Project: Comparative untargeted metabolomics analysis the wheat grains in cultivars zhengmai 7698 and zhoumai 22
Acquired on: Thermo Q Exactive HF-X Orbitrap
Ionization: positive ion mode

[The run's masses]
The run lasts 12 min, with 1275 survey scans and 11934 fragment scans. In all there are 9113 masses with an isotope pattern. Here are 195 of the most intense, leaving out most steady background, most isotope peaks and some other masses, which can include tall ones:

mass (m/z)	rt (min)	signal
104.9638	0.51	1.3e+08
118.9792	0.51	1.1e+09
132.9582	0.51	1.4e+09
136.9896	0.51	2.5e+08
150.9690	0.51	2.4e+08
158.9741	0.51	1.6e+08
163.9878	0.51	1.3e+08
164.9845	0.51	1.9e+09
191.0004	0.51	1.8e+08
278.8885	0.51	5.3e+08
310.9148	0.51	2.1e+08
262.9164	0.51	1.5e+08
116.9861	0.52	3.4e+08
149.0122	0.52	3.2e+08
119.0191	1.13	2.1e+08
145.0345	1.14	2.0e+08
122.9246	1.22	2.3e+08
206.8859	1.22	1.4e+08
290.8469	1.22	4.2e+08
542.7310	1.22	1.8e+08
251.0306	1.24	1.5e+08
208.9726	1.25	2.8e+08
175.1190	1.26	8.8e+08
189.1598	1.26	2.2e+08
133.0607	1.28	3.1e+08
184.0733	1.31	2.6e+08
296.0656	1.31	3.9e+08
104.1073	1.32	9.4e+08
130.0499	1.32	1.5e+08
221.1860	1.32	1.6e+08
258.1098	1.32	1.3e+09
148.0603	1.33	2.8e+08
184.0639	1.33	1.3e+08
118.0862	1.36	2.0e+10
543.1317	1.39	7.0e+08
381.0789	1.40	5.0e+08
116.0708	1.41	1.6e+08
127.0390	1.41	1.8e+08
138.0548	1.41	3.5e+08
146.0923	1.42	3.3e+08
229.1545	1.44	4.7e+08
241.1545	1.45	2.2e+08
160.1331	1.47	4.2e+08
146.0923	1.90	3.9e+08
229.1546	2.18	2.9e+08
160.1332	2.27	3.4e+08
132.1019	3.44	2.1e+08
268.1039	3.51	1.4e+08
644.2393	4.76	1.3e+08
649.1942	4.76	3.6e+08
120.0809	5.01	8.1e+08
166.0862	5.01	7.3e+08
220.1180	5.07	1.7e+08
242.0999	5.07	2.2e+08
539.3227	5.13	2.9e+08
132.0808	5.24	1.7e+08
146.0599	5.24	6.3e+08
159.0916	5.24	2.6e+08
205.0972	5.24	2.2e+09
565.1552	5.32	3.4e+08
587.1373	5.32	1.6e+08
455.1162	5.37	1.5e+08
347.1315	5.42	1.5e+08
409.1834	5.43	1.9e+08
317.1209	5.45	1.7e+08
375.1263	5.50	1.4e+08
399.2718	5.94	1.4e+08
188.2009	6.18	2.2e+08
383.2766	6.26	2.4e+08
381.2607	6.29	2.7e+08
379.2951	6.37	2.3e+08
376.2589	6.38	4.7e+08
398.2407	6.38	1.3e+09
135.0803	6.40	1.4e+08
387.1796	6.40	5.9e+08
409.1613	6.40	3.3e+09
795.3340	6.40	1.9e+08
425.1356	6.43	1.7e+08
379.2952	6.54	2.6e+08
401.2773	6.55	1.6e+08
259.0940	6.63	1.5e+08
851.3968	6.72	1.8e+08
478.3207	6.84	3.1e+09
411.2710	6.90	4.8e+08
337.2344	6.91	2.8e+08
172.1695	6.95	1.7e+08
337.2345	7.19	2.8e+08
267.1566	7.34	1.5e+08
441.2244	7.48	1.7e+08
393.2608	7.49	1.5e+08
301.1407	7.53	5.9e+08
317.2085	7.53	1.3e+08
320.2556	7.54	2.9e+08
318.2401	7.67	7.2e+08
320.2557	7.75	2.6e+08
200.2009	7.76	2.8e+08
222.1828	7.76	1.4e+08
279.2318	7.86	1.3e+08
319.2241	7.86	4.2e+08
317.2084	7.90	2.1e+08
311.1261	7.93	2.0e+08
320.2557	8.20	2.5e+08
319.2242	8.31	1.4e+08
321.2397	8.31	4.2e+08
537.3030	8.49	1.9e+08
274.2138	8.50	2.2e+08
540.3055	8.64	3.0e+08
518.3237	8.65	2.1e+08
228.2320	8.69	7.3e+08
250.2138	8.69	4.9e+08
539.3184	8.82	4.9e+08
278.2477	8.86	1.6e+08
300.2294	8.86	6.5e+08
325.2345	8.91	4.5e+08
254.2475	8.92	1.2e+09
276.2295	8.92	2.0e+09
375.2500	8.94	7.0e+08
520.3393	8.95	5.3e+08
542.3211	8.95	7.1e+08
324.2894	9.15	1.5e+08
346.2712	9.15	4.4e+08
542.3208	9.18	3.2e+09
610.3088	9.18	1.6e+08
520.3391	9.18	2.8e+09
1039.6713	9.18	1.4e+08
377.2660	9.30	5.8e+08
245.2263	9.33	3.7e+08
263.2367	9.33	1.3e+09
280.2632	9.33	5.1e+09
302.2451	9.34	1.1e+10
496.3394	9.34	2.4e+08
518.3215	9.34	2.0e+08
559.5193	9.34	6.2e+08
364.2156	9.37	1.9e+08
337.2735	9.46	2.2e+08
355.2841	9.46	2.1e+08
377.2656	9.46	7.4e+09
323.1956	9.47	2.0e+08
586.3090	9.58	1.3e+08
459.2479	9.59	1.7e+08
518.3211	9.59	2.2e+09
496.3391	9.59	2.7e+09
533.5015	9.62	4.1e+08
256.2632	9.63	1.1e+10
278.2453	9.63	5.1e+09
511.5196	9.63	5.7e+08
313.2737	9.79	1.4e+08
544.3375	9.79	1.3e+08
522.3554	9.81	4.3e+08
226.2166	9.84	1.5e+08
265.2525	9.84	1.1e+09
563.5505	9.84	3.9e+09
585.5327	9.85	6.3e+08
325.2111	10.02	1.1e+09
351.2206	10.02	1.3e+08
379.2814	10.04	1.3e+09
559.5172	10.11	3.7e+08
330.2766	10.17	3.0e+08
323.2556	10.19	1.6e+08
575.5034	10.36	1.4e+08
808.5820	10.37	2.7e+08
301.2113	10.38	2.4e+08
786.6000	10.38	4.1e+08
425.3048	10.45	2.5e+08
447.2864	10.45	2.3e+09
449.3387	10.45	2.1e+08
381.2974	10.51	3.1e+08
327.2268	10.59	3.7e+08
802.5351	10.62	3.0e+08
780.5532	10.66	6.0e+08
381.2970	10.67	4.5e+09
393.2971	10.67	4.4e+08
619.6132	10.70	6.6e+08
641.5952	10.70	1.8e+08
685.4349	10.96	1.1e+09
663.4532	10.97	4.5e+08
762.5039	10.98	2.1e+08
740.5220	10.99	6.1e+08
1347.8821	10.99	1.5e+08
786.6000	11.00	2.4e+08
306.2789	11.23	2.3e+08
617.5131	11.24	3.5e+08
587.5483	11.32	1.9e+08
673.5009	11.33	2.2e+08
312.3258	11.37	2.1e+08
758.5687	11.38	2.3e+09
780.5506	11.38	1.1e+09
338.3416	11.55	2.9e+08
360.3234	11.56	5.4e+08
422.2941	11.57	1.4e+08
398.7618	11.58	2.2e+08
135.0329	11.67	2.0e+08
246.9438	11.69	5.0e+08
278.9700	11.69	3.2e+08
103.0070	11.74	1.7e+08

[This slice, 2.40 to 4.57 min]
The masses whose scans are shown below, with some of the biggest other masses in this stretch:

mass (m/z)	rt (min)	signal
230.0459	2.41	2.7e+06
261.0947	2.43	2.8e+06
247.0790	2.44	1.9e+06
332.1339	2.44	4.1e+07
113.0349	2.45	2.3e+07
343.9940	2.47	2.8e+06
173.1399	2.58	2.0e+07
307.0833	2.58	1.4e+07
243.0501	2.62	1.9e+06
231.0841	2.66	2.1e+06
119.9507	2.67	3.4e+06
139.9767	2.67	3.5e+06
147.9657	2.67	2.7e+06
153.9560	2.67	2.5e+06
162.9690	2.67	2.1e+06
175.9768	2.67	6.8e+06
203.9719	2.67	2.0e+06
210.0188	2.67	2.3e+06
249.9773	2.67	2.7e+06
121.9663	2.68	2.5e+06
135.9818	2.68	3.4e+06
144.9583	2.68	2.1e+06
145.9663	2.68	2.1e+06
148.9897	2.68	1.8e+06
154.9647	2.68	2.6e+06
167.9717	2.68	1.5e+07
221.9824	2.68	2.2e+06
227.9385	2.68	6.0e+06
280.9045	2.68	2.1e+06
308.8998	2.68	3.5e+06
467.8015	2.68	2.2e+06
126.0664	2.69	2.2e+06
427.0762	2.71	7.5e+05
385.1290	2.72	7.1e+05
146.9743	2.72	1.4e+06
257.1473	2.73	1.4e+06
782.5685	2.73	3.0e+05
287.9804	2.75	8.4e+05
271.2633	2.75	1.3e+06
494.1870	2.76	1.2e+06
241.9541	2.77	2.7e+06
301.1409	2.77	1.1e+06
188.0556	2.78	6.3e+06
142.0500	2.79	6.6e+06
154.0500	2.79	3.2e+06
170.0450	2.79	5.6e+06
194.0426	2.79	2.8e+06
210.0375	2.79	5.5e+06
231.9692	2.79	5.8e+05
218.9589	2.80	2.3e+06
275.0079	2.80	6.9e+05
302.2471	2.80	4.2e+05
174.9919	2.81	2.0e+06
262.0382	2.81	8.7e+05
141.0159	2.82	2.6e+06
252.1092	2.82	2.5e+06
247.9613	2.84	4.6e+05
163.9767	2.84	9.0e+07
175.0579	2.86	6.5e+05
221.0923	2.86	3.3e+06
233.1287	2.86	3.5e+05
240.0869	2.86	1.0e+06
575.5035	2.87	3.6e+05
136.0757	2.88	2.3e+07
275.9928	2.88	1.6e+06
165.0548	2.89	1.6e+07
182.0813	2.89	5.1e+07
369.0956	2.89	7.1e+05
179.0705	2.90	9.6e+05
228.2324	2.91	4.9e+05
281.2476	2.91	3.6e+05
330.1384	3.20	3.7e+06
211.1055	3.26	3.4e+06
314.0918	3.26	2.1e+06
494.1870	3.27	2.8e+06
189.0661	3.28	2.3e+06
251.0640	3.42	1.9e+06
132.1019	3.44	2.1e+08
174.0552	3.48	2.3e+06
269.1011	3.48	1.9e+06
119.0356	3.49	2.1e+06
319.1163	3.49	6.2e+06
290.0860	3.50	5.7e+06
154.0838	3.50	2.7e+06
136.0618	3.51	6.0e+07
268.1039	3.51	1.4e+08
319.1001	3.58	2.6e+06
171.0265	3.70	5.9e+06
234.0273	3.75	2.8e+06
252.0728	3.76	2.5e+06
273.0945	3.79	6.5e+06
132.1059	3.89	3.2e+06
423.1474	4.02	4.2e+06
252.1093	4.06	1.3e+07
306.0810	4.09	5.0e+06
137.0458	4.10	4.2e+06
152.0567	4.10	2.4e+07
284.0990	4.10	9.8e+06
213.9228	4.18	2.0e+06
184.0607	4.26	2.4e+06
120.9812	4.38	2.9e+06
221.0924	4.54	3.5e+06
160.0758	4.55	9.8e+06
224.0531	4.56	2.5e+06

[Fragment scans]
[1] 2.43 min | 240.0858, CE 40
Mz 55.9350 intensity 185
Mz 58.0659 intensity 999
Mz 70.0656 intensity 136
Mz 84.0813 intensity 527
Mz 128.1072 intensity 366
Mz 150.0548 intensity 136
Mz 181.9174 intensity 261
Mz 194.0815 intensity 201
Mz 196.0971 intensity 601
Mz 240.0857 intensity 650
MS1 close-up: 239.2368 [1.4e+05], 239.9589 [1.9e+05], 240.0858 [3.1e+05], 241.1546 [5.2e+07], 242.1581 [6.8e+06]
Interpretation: Losses from the precursor: CO2 to 196.0971, CH2O2 to 194.0815. By mass alone: 128.1072 C7H14NO+, 84.0813 C5H10N+, 70.0656 C4H8N+, 58.0659 C3H8N+. Commonly read as 84.0813 (lysine or pipecolate immonium), though other structures fit.

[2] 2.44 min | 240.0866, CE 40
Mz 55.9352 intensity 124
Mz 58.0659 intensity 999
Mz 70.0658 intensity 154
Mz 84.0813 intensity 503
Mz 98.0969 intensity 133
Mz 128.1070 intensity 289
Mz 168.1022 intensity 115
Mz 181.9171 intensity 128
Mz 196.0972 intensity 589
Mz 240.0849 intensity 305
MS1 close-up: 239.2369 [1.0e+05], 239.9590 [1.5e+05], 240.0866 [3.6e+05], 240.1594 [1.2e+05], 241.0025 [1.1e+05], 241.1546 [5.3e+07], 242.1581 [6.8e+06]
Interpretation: Best ion formula, uncertain: C11H14NO5+. (p = 0.84)

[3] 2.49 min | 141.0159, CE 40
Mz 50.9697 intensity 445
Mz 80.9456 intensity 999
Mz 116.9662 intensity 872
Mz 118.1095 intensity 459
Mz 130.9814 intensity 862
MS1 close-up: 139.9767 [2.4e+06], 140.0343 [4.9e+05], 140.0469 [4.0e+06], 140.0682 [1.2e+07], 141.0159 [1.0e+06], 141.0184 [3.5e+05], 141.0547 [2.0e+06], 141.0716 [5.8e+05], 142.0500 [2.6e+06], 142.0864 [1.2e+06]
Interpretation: Reads as inorganic or metal-containing ion. (p = 0.65) The spectrum may be mixed.

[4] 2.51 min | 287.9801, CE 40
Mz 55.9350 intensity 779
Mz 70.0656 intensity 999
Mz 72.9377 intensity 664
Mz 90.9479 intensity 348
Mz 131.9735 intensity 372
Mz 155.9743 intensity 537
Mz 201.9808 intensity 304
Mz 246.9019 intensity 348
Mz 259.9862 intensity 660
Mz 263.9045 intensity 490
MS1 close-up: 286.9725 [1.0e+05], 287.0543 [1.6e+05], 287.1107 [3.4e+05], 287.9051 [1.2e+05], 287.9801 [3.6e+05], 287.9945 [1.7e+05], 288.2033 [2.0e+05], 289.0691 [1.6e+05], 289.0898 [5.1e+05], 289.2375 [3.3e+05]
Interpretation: Reads as inorganic or metal-containing ion. (p = 0.80) The spectrum may be mixed.

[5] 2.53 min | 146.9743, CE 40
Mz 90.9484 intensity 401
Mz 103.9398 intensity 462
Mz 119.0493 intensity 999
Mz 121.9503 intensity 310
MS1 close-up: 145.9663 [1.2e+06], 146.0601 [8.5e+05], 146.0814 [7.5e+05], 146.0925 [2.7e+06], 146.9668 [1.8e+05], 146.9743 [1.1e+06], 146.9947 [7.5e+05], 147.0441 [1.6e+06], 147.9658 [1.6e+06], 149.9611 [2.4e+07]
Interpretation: Reads as inorganic or metal-containing ion. (p = 0.80) The spectrum may be mixed.

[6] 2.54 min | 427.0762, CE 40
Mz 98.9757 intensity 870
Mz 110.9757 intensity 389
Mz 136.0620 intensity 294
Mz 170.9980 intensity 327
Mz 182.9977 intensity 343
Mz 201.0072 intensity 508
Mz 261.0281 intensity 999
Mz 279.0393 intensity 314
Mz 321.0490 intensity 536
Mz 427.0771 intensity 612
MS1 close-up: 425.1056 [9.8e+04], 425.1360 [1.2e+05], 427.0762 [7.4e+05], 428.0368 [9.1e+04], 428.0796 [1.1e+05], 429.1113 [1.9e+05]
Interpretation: By mass alone: 136.0620 C5H6N5+. Commonly read as 136.0620 (protonated adenine), though other structures fit.

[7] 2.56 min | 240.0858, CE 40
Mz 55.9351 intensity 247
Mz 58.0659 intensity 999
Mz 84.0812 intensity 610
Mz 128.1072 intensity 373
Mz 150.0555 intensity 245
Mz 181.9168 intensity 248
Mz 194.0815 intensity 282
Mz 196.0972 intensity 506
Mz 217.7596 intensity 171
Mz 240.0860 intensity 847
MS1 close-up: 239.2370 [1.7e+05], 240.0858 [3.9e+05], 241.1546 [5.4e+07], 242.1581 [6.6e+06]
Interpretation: Best ion formula, uncertain: C11H14NO5+. (p = 0.84) The spectrum may be mixed.

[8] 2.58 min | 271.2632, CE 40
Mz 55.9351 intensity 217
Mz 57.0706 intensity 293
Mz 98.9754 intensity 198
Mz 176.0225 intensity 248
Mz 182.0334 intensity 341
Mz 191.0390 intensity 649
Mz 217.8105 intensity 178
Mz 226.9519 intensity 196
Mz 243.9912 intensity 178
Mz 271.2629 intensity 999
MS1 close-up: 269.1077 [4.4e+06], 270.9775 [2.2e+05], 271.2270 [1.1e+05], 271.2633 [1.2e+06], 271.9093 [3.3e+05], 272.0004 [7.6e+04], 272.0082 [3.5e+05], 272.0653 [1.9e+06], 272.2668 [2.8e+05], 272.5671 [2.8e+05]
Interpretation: Ion C17H35O2+, likely [M+H]+ of C17H34O2; structure open. Much of the strong signal is not assigned to this ion.

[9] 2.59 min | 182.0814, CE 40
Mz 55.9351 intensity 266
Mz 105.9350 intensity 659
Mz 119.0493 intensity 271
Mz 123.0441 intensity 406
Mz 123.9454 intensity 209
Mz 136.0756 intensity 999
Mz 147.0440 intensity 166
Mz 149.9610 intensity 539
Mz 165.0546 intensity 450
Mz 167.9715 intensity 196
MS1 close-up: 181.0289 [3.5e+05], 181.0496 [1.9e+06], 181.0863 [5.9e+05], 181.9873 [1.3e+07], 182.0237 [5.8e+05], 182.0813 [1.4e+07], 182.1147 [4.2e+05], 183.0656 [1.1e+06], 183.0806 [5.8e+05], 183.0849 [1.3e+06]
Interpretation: [M+H]+ of C9H11NO3, probably Tyrosine, NC(Cc1ccc(O)cc1)C(=O)O. (p = 0.70) The spectrum may be mixed.
Possible structures for C9H11NO3 [M+H]+ (probability): Tyrosine, NC(Cc1ccc(O)cc1)C(=O)O: 0.70 | something else: 0.30

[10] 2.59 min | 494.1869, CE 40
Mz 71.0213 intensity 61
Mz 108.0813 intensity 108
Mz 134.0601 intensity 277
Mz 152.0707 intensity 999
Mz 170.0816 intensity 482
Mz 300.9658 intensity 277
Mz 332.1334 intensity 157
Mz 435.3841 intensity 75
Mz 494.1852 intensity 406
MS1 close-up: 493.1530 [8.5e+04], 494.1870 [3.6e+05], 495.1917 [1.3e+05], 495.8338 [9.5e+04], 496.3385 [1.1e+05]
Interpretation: Ion C20H32NO13+, likely [M+H]+ of C20H31NO13; structure open. (p = 0.78).
Possible structures for C20H31NO13 [M+H]+ (probability): Cc1ncc(COC2OC(CO)C(OC3OC(CO)C(O)C(O)C3O)C(O)C2O)c(CO)c1O: 0.19 | Cc1ncc(CO)c(COC2OC(COC3OC(CO)C(O)C(O)C3O)C(O)C(O)C2O)c1O: 0.18 | Cc1ncc(COC2OC(COC3OC(CO)C(O)C(O)C3O)C(O)C(O)C2O)c(CO)c1O (in silico): 0.05 | Cc1ncc(COC2(COC3(CO)OC(CO)C(O)C3O)OC(CO)C(O)C2O)c(CO)c1O: 0.03 | something else: 0.55

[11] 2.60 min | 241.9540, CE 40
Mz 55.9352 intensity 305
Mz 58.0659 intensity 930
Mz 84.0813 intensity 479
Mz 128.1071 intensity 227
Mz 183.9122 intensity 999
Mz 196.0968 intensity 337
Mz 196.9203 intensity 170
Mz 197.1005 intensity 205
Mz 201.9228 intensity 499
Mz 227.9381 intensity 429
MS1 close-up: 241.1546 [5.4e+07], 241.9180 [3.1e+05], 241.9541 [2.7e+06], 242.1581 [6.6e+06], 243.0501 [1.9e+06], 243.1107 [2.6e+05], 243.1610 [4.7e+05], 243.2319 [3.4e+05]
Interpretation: Reads as iron adduct ion (FeC4H10O6S+). (p = 0.90) The spectrum may be mixed.

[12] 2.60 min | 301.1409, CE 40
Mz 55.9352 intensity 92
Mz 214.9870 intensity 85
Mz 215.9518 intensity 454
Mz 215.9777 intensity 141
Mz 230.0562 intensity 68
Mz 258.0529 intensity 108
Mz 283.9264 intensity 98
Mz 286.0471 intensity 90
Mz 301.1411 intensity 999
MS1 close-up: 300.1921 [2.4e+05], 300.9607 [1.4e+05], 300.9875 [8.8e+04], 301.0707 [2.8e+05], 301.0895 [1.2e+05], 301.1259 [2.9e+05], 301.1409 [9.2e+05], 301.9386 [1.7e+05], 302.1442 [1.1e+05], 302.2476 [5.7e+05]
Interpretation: Ion formula C16H22NaO4+; adduct and structure open. Another ion of the same compound would help confirm this. The spectrum may be mixed.

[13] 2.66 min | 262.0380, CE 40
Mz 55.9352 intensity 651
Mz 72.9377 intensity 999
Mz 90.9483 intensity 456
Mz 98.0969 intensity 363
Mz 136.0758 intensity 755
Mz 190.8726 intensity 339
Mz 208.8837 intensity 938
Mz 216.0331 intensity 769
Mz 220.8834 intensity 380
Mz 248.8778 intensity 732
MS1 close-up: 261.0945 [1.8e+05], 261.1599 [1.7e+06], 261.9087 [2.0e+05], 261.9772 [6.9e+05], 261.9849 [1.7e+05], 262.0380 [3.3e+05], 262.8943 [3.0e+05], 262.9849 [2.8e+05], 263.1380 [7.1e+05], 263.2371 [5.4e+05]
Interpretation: Ion C9H12NO6S+, likely [M+H]+ of C9H11NO6S; structure open. Much of the strong signal is not assigned to this ion. The spectrum may be mixed.

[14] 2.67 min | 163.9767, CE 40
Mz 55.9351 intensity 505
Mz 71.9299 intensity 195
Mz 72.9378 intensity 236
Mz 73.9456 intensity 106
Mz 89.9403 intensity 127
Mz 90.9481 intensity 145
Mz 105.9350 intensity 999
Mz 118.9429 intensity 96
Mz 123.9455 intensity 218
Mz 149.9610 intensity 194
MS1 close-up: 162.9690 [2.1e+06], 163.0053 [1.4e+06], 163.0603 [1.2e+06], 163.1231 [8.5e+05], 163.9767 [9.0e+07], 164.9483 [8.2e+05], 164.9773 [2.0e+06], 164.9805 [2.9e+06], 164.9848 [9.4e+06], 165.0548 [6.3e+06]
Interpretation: Reads as inorganic or metal-containing ion. (p = 0.80)

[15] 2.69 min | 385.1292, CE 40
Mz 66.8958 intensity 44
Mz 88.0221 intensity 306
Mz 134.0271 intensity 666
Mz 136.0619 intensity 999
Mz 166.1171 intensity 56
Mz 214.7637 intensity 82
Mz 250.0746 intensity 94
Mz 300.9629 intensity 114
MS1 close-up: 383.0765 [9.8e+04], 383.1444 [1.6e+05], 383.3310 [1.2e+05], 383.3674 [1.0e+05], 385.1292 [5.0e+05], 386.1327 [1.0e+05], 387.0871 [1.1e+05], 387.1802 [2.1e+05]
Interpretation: Best structure, with high confidence: S-adenosylhomocysteine, Nc1ncnc2c1ncn2C1OC(CSCCC(N)C(=O)O)C(O)C1O (C14H20N6O5S, [M+H]+). (p = 0.91). Likely class: 5'-deoxyribonucleosides.
Possible structures for C14H20N6O5S [M+H]+ (probability): S-adenosylhomocysteine, Nc1ncnc2c1ncn2C1OC(CSCCC(N)C(=O)O)C(O)C1O: 0.91 | something else: 0.09

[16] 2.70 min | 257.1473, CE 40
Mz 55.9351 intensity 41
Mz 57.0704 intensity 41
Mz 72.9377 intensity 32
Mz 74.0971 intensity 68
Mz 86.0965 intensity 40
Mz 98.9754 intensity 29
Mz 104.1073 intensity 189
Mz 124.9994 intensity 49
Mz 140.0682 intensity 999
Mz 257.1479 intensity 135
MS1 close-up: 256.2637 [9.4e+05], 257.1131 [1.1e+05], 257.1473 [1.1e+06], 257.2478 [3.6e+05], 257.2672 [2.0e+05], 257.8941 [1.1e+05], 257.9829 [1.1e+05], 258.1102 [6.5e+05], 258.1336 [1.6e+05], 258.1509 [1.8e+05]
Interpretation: Ion formula C10H22N2NaO4+; adduct and structure open. (p = 0.97)

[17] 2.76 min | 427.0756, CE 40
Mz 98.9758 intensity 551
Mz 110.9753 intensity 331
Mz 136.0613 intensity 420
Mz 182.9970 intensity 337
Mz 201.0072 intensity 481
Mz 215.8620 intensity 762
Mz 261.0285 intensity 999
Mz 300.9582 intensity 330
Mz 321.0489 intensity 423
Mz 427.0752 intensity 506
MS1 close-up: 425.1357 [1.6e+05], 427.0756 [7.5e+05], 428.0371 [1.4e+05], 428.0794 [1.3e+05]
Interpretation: Unknown.

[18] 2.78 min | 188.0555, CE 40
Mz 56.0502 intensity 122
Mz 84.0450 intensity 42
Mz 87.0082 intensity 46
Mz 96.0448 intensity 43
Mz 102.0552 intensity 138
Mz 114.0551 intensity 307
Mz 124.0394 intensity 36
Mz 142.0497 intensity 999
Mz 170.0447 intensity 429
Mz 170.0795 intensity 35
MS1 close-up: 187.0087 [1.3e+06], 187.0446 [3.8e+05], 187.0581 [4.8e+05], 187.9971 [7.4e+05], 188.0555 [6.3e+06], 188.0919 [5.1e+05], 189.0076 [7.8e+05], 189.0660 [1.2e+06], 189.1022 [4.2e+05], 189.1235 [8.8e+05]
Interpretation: Ion formula C7H10NO5+; adduct and structure open. (p = 1.00)

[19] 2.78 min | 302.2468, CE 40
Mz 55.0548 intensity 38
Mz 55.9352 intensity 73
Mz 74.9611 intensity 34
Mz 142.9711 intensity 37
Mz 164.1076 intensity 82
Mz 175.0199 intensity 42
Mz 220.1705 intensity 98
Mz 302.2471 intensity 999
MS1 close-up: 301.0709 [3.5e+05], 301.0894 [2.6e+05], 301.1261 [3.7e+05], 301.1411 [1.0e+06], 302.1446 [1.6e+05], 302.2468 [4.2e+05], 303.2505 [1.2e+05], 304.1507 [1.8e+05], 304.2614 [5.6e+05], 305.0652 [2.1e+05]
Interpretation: Best ion formula, uncertain: C20H32NO+. This scan alone may not settle the call. (p = 0.83).
Possible structures for C20H31NO [M+H]+ (probability): OC(CCN1CCCCC1)(c1ccccc1)C1CCCCC1: 0.17 | something else: 0.83

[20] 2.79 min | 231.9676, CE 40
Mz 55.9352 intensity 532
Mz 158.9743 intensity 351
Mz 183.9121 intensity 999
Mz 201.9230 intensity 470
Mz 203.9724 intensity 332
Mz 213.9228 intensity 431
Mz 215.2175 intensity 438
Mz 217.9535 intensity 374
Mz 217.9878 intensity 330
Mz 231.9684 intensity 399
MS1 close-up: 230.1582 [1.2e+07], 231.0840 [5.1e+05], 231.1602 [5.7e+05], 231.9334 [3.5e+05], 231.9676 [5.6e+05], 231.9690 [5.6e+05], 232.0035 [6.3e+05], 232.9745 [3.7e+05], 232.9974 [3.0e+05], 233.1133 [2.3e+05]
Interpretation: Reads as inorganic or metal-containing ion. (p = 0.80) The spectrum may be mixed.

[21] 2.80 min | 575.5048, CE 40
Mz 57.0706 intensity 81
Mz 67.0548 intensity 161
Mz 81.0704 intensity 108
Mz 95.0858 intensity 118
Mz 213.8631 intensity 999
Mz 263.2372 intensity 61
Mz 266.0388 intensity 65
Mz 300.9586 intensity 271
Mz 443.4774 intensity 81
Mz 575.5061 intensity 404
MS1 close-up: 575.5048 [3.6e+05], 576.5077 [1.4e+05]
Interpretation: Best ion formula, uncertain: C37H67O4+. This scan alone may not settle the call. Much of the strong signal is not assigned to this ion.

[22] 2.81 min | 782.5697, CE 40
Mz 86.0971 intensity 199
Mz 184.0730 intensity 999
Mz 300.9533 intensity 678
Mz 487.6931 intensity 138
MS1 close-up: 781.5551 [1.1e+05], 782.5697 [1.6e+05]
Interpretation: Ion C44H81NO8P+, likely [M+H]+ of C44H80NO8P; structure open. (p = 0.90)

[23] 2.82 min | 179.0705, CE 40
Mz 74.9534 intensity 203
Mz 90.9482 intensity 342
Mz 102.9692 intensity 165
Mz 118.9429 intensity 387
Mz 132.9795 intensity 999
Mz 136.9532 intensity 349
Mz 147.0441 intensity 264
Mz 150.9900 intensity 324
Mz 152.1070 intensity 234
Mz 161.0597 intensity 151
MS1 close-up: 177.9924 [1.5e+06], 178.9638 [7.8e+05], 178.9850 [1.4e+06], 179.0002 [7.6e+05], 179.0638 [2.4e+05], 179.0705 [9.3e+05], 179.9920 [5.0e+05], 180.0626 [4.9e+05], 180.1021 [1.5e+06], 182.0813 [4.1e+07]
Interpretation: Not annotated. The spectrum may be mixed.

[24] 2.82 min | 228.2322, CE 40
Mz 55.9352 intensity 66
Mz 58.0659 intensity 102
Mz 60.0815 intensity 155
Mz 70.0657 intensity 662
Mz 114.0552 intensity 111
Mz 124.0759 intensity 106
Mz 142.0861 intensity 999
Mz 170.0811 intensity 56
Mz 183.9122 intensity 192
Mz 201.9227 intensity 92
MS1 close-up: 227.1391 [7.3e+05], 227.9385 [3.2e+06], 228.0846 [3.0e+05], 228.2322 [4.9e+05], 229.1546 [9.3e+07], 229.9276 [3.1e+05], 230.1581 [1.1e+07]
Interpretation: By mass alone: 70.0657 C4H8N+, 60.0815 C3H10N+, 58.0659 C3H8N+. Commonly read as 70.0657 (proline immonium), though other structures fit. The spectrum may be mixed.

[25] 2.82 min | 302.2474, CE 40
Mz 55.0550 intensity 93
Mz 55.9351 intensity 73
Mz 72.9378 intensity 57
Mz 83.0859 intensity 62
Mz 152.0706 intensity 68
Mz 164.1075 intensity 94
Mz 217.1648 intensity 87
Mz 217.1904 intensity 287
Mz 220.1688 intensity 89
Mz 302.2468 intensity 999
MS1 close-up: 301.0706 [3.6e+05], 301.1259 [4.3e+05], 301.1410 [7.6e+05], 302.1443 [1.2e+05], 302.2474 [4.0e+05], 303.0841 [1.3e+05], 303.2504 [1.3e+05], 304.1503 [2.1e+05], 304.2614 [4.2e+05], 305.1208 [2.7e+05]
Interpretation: By mass alone: 164.1075 C10H14NO+, 83.0859 C6H11+, 55.0550 C4H7+.

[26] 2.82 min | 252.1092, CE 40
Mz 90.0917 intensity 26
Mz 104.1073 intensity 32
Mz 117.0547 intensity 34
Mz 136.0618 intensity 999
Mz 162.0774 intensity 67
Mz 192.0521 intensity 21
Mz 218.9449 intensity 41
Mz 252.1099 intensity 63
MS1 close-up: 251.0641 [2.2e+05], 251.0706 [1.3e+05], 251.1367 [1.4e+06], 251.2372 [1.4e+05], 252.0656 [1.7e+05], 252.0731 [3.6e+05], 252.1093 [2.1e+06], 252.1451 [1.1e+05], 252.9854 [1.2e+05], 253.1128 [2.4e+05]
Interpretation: Tentatively Deoxyadenosine, Nc1ncnc2c1ncn2C1CC(O)C(CO)O1 (C10H13N5O3, [M+H]+). (p = 0.55).
Possible structures for C10H13N5O3 [M+H]+ (probability): Deoxyadenosine, Nc1ncnc2c1ncn2C1CC(O)C(CO)O1: 0.55 | 5'-deoxyadenosine, CC1OC(n2cnc3c(N)ncnc32)C(O)C1O: 0.05 | something else: 0.40

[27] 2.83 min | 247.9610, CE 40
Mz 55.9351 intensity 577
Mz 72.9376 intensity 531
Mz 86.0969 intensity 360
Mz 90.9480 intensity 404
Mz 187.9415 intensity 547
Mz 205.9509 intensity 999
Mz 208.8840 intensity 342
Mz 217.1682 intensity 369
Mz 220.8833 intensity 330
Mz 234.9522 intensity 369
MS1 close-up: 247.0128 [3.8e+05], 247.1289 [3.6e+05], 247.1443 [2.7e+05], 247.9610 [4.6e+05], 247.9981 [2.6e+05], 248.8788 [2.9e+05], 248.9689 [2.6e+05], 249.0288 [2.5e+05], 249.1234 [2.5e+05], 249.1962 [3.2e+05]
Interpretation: Reads as inorganic or metal-containing ion. (p = 0.80) The spectrum may be mixed.

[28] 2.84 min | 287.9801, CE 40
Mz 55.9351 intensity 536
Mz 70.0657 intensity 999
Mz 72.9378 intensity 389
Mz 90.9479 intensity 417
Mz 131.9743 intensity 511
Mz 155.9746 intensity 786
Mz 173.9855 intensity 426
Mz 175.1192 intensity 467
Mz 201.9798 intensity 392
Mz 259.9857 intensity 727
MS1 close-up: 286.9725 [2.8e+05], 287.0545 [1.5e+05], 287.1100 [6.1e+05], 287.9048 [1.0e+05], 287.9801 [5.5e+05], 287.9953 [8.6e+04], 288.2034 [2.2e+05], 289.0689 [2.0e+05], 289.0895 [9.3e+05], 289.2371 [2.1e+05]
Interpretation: Reads as inorganic or metal-containing ion. (p = 0.80)

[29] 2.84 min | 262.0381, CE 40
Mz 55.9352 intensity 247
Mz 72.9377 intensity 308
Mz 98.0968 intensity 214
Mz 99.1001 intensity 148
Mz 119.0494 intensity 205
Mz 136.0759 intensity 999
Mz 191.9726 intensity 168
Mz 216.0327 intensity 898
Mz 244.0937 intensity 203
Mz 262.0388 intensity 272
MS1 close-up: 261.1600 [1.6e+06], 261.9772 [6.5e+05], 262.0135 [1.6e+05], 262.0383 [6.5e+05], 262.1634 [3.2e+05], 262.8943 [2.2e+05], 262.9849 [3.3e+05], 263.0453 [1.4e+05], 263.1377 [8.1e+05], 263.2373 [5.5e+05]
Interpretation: Tentatively tyrosine O-sulfate, NC(Cc1ccc(OS(=O)(=O)O)cc1)C(=O)O (C9H11NO6S, [M+H]+). (p = 0.62) Likely class: Carboxylic acids and derivatives. The spectrum may be mixed.
Possible structures for C9H11NO6S [M+H]+ (probability): tyrosine O-sulfate, NC(Cc1ccc(OS(=O)(=O)O)cc1)C(=O)O: 0.62 | N-sulfotyrosine, O=C(O)C(Cc1ccc(O)cc1)NS(=O)(=O)O: 0.07 | something else: 0.31

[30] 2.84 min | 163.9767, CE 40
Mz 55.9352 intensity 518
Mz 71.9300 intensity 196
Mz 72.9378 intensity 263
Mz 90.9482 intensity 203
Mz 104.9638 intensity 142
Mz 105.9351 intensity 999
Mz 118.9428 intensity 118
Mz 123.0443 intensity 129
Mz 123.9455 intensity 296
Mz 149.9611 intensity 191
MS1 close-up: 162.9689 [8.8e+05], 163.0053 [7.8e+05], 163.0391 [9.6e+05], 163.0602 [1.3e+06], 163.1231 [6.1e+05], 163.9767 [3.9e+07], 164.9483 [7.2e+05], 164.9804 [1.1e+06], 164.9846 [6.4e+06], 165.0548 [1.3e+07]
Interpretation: Reads as inorganic or metal-containing ion. (p = 0.80)

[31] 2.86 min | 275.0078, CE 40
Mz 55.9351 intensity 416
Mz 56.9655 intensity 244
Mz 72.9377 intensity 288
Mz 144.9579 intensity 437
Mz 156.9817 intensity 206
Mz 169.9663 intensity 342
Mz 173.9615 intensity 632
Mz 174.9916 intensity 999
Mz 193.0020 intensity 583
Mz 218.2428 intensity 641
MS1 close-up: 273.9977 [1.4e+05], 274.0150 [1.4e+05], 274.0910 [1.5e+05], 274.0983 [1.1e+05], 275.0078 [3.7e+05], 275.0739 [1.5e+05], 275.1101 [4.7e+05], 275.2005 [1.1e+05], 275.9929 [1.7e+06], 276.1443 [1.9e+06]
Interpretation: Reads as inorganic or metal-containing ion. (p = 0.65) The spectrum may be mixed.

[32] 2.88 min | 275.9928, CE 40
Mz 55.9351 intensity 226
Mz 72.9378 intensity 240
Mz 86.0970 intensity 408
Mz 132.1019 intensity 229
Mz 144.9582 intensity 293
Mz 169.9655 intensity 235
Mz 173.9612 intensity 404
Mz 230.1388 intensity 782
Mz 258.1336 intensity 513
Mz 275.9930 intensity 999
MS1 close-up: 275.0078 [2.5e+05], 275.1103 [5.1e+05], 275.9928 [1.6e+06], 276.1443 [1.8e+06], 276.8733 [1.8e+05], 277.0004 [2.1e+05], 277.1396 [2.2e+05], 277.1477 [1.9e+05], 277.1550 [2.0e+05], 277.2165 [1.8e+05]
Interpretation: Reads as inorganic or metal-containing ion. This scan alone may not settle the call. (p = 0.78) The spectrum may be mixed.

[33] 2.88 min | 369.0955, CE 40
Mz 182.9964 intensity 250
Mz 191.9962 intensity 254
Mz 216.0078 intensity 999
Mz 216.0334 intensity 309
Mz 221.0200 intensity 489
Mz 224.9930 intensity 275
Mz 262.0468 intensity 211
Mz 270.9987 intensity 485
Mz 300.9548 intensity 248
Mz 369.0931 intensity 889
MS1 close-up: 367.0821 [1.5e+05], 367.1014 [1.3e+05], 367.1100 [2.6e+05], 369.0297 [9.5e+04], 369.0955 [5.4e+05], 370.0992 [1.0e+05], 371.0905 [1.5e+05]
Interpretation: Unknown.

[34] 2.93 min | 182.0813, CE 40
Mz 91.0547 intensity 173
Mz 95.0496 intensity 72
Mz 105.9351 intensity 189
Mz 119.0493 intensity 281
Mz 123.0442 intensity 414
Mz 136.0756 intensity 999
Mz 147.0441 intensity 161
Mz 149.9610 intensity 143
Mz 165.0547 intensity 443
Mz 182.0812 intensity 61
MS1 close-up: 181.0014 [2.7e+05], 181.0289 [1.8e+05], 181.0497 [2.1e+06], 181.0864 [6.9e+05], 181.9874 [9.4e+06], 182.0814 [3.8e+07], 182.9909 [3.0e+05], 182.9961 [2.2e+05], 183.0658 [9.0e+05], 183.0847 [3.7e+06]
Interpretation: Ion formula C9H12NO3+; adduct and structure open. (p = 1.00)

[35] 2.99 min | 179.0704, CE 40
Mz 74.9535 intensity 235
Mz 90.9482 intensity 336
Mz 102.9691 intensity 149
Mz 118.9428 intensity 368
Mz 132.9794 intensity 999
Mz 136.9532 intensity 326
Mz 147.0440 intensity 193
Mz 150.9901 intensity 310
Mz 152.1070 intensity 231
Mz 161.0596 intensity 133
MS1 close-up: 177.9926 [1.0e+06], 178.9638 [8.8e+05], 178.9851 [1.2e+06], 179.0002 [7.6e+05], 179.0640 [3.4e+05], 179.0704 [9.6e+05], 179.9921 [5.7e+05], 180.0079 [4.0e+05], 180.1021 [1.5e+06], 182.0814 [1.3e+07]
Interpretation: Best ion formula, uncertain: C10H11O3+. This spectrum alone may not be enough to confirm it. Much of the strong signal is not assigned to this ion. The spectrum may be mixed.

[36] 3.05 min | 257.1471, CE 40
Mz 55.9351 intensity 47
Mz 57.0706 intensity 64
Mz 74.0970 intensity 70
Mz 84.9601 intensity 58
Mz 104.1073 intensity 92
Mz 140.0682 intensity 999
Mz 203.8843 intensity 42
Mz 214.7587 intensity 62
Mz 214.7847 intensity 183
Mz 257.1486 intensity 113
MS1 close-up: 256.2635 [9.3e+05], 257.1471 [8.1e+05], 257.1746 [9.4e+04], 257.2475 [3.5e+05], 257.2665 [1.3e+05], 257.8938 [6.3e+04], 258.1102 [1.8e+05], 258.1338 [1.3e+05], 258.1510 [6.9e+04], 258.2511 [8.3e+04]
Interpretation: Ion formula C10H22N2NaO4+; adduct and structure open. (p = 0.97)

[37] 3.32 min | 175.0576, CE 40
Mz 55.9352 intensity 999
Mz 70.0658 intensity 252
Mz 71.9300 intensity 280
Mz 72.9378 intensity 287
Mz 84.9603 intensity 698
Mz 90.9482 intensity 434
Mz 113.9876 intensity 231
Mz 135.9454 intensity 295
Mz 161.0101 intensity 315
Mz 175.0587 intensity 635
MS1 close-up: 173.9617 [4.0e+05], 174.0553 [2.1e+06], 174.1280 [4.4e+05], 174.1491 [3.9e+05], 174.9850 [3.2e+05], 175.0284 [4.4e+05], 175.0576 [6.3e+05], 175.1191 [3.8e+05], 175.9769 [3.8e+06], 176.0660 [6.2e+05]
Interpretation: Not annotated. The spectrum may be mixed.

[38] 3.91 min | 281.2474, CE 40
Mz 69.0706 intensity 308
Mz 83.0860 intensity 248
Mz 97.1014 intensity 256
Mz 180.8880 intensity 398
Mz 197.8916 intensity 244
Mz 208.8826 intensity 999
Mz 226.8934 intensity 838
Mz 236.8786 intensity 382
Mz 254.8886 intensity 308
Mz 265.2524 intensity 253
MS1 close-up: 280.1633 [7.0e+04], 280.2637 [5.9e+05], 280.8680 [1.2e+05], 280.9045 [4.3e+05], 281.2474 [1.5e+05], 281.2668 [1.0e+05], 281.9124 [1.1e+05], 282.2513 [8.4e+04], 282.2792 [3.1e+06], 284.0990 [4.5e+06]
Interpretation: By mass alone: 97.1014 C7H13+, 83.0860 C6H11+, 69.0706 C5H9+. The spectrum may be mixed.

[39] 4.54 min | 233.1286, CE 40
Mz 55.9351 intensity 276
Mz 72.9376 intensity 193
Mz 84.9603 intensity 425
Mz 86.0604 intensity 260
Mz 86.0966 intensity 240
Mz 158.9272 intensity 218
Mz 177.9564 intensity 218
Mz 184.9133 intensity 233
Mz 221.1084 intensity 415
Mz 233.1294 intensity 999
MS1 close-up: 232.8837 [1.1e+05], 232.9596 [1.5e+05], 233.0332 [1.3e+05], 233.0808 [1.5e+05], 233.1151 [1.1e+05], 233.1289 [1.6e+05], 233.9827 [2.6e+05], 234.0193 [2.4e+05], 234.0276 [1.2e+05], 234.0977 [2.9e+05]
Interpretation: By mass alone: 86.0966 C5H12N+, 86.0604 C4H8NO+. Commonly read as 86.0966 (leucine or isoleucine immonium), though other structures fit. The spectrum may be mixed.

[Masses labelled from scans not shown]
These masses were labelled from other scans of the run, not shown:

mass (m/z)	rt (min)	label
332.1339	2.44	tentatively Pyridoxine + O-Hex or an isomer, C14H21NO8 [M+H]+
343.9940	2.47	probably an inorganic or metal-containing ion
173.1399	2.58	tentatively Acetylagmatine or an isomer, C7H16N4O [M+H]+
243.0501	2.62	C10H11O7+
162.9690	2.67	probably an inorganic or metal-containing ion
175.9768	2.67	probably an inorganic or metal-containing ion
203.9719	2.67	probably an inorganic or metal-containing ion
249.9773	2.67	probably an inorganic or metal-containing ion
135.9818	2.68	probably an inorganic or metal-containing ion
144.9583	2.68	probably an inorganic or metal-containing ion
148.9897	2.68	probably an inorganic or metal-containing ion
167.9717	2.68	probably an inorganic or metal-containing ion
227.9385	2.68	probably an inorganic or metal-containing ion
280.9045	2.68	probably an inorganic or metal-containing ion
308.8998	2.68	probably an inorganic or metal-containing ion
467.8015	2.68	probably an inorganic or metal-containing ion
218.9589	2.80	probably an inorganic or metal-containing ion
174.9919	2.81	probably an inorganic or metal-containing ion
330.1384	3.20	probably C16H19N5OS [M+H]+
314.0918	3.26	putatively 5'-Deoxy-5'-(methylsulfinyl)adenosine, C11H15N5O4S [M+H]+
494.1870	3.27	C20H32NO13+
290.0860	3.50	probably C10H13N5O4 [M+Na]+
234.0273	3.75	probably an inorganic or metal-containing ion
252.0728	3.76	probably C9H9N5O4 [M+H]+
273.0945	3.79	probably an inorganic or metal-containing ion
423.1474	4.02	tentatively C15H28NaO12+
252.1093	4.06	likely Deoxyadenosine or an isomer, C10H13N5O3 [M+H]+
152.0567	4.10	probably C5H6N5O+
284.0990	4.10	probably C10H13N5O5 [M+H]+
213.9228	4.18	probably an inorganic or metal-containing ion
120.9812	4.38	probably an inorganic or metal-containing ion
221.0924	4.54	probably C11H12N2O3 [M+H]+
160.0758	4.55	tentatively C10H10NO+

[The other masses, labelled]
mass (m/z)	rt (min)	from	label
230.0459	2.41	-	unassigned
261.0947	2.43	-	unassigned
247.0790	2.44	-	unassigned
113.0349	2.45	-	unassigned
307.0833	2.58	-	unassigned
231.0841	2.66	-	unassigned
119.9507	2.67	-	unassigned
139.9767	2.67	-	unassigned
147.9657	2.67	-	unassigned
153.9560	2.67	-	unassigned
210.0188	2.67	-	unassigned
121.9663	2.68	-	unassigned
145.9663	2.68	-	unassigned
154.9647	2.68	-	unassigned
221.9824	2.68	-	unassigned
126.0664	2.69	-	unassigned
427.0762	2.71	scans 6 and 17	unassigned
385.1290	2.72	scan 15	S-adenosylhomocysteine, C14H20N6O5S [M+H]+
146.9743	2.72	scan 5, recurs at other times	probably an inorganic or metal-containing ion (perhaps background, or a peak's tail)
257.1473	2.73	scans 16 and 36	C10H22N2NaO4+
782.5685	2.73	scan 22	probably C44H80NO8P [M+H]+
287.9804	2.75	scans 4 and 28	probably an inorganic or metal-containing ion
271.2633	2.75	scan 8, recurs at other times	probably C17H34O2 [M+H]+ (the spectrum may be mixed) (perhaps background, or a peak's tail)
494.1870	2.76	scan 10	probably C20H31NO13 [M+H]+
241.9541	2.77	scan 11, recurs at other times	probably an iron adduct ion (perhaps background, or a peak's tail)
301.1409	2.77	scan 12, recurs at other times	probably C16H22NaO4+ (the spectrum may be mixed) (perhaps background, or a peak's tail)
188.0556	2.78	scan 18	C7H10NO5+, which with 210.0375 and 170.0450 fits [M+H]+ of C7H9NO5
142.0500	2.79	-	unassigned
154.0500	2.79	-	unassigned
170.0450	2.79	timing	probably [M+H-H2O]+ of the molecule that gives 188.0556 (C7H9NO5)
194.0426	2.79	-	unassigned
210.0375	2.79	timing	probably [M+Na]+ of the molecule that gives 188.0556 (C7H9NO5)
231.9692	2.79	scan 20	probably an inorganic or metal-containing ion
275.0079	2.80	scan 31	probably an inorganic or metal-containing ion
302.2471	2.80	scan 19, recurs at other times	tentatively C20H32NO+ (perhaps background, or a peak's tail)
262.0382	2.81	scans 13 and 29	tentatively tyrosine O-sulfate, C9H11NO6S [M+H]+ (the spectrum may be mixed)
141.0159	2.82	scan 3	probably an inorganic or metal-containing ion
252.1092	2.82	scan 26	tentatively Deoxyadenosine, C10H13N5O3 [M+H]+
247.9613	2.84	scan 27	probably an inorganic or metal-containing ion
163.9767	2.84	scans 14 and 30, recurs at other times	probably an inorganic or metal-containing ion (perhaps background, or a peak's tail)
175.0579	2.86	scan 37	unassigned
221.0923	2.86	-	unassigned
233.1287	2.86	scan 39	unassigned
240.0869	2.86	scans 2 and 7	tentatively C11H14NO5+
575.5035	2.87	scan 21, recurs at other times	tentatively C37H67O4+ (the spectrum may be mixed) (perhaps background, or a peak's tail)
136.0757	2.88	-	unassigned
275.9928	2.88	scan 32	probably an inorganic or metal-containing ion
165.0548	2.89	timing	probably [M+H-NH3]+ of the molecule that gives 182.0813 (likely Tyrosine)
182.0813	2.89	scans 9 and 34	likely Tyrosine, C9H11NO3 [M+H]+ (the spectrum may be mixed)
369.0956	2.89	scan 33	unassigned
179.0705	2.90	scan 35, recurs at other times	tentatively C10H11O3+ (the spectrum may be mixed) (perhaps background, or a peak's tail)
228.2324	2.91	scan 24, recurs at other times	unassigned (perhaps background, or a peak's tail)
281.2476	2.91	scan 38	unassigned
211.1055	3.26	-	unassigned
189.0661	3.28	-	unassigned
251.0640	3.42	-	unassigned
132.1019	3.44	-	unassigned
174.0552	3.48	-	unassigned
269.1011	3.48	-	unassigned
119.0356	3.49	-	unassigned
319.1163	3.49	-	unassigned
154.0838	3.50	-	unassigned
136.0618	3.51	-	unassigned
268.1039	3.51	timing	probably [M+H]+ of the molecule that gives 290.0860 (C10H13N5O4)
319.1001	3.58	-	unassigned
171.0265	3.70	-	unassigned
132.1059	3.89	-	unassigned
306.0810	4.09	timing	probably [M+Na]+ of the molecule that gives 284.0990 (C10H13N5O5)
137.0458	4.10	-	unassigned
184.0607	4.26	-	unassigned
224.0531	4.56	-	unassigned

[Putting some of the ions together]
- At 2.78 min, 3 masses probably come from one molecule, C7H9NO5: 188.0556 [M+H]+, 210.0375 [M+Na]+ and 170.0450 [M+H-H2O]+.
- At 2.89 min, 2 masses probably come from one molecule, likely Tyrosine (C9H11NO3): 182.0813 [M+H]+ and 165.0548 [M+H-NH3]+.
- At 3.50 min, 2 masses probably come from one molecule, C10H13N5O4: 290.0860 [M+Na]+ and 268.1039 [M+H]+.
- At 4.10 min, 2 masses probably come from one molecule, C10H13N5O5: 284.0990 [M+H]+ and 306.0810 [M+Na]+.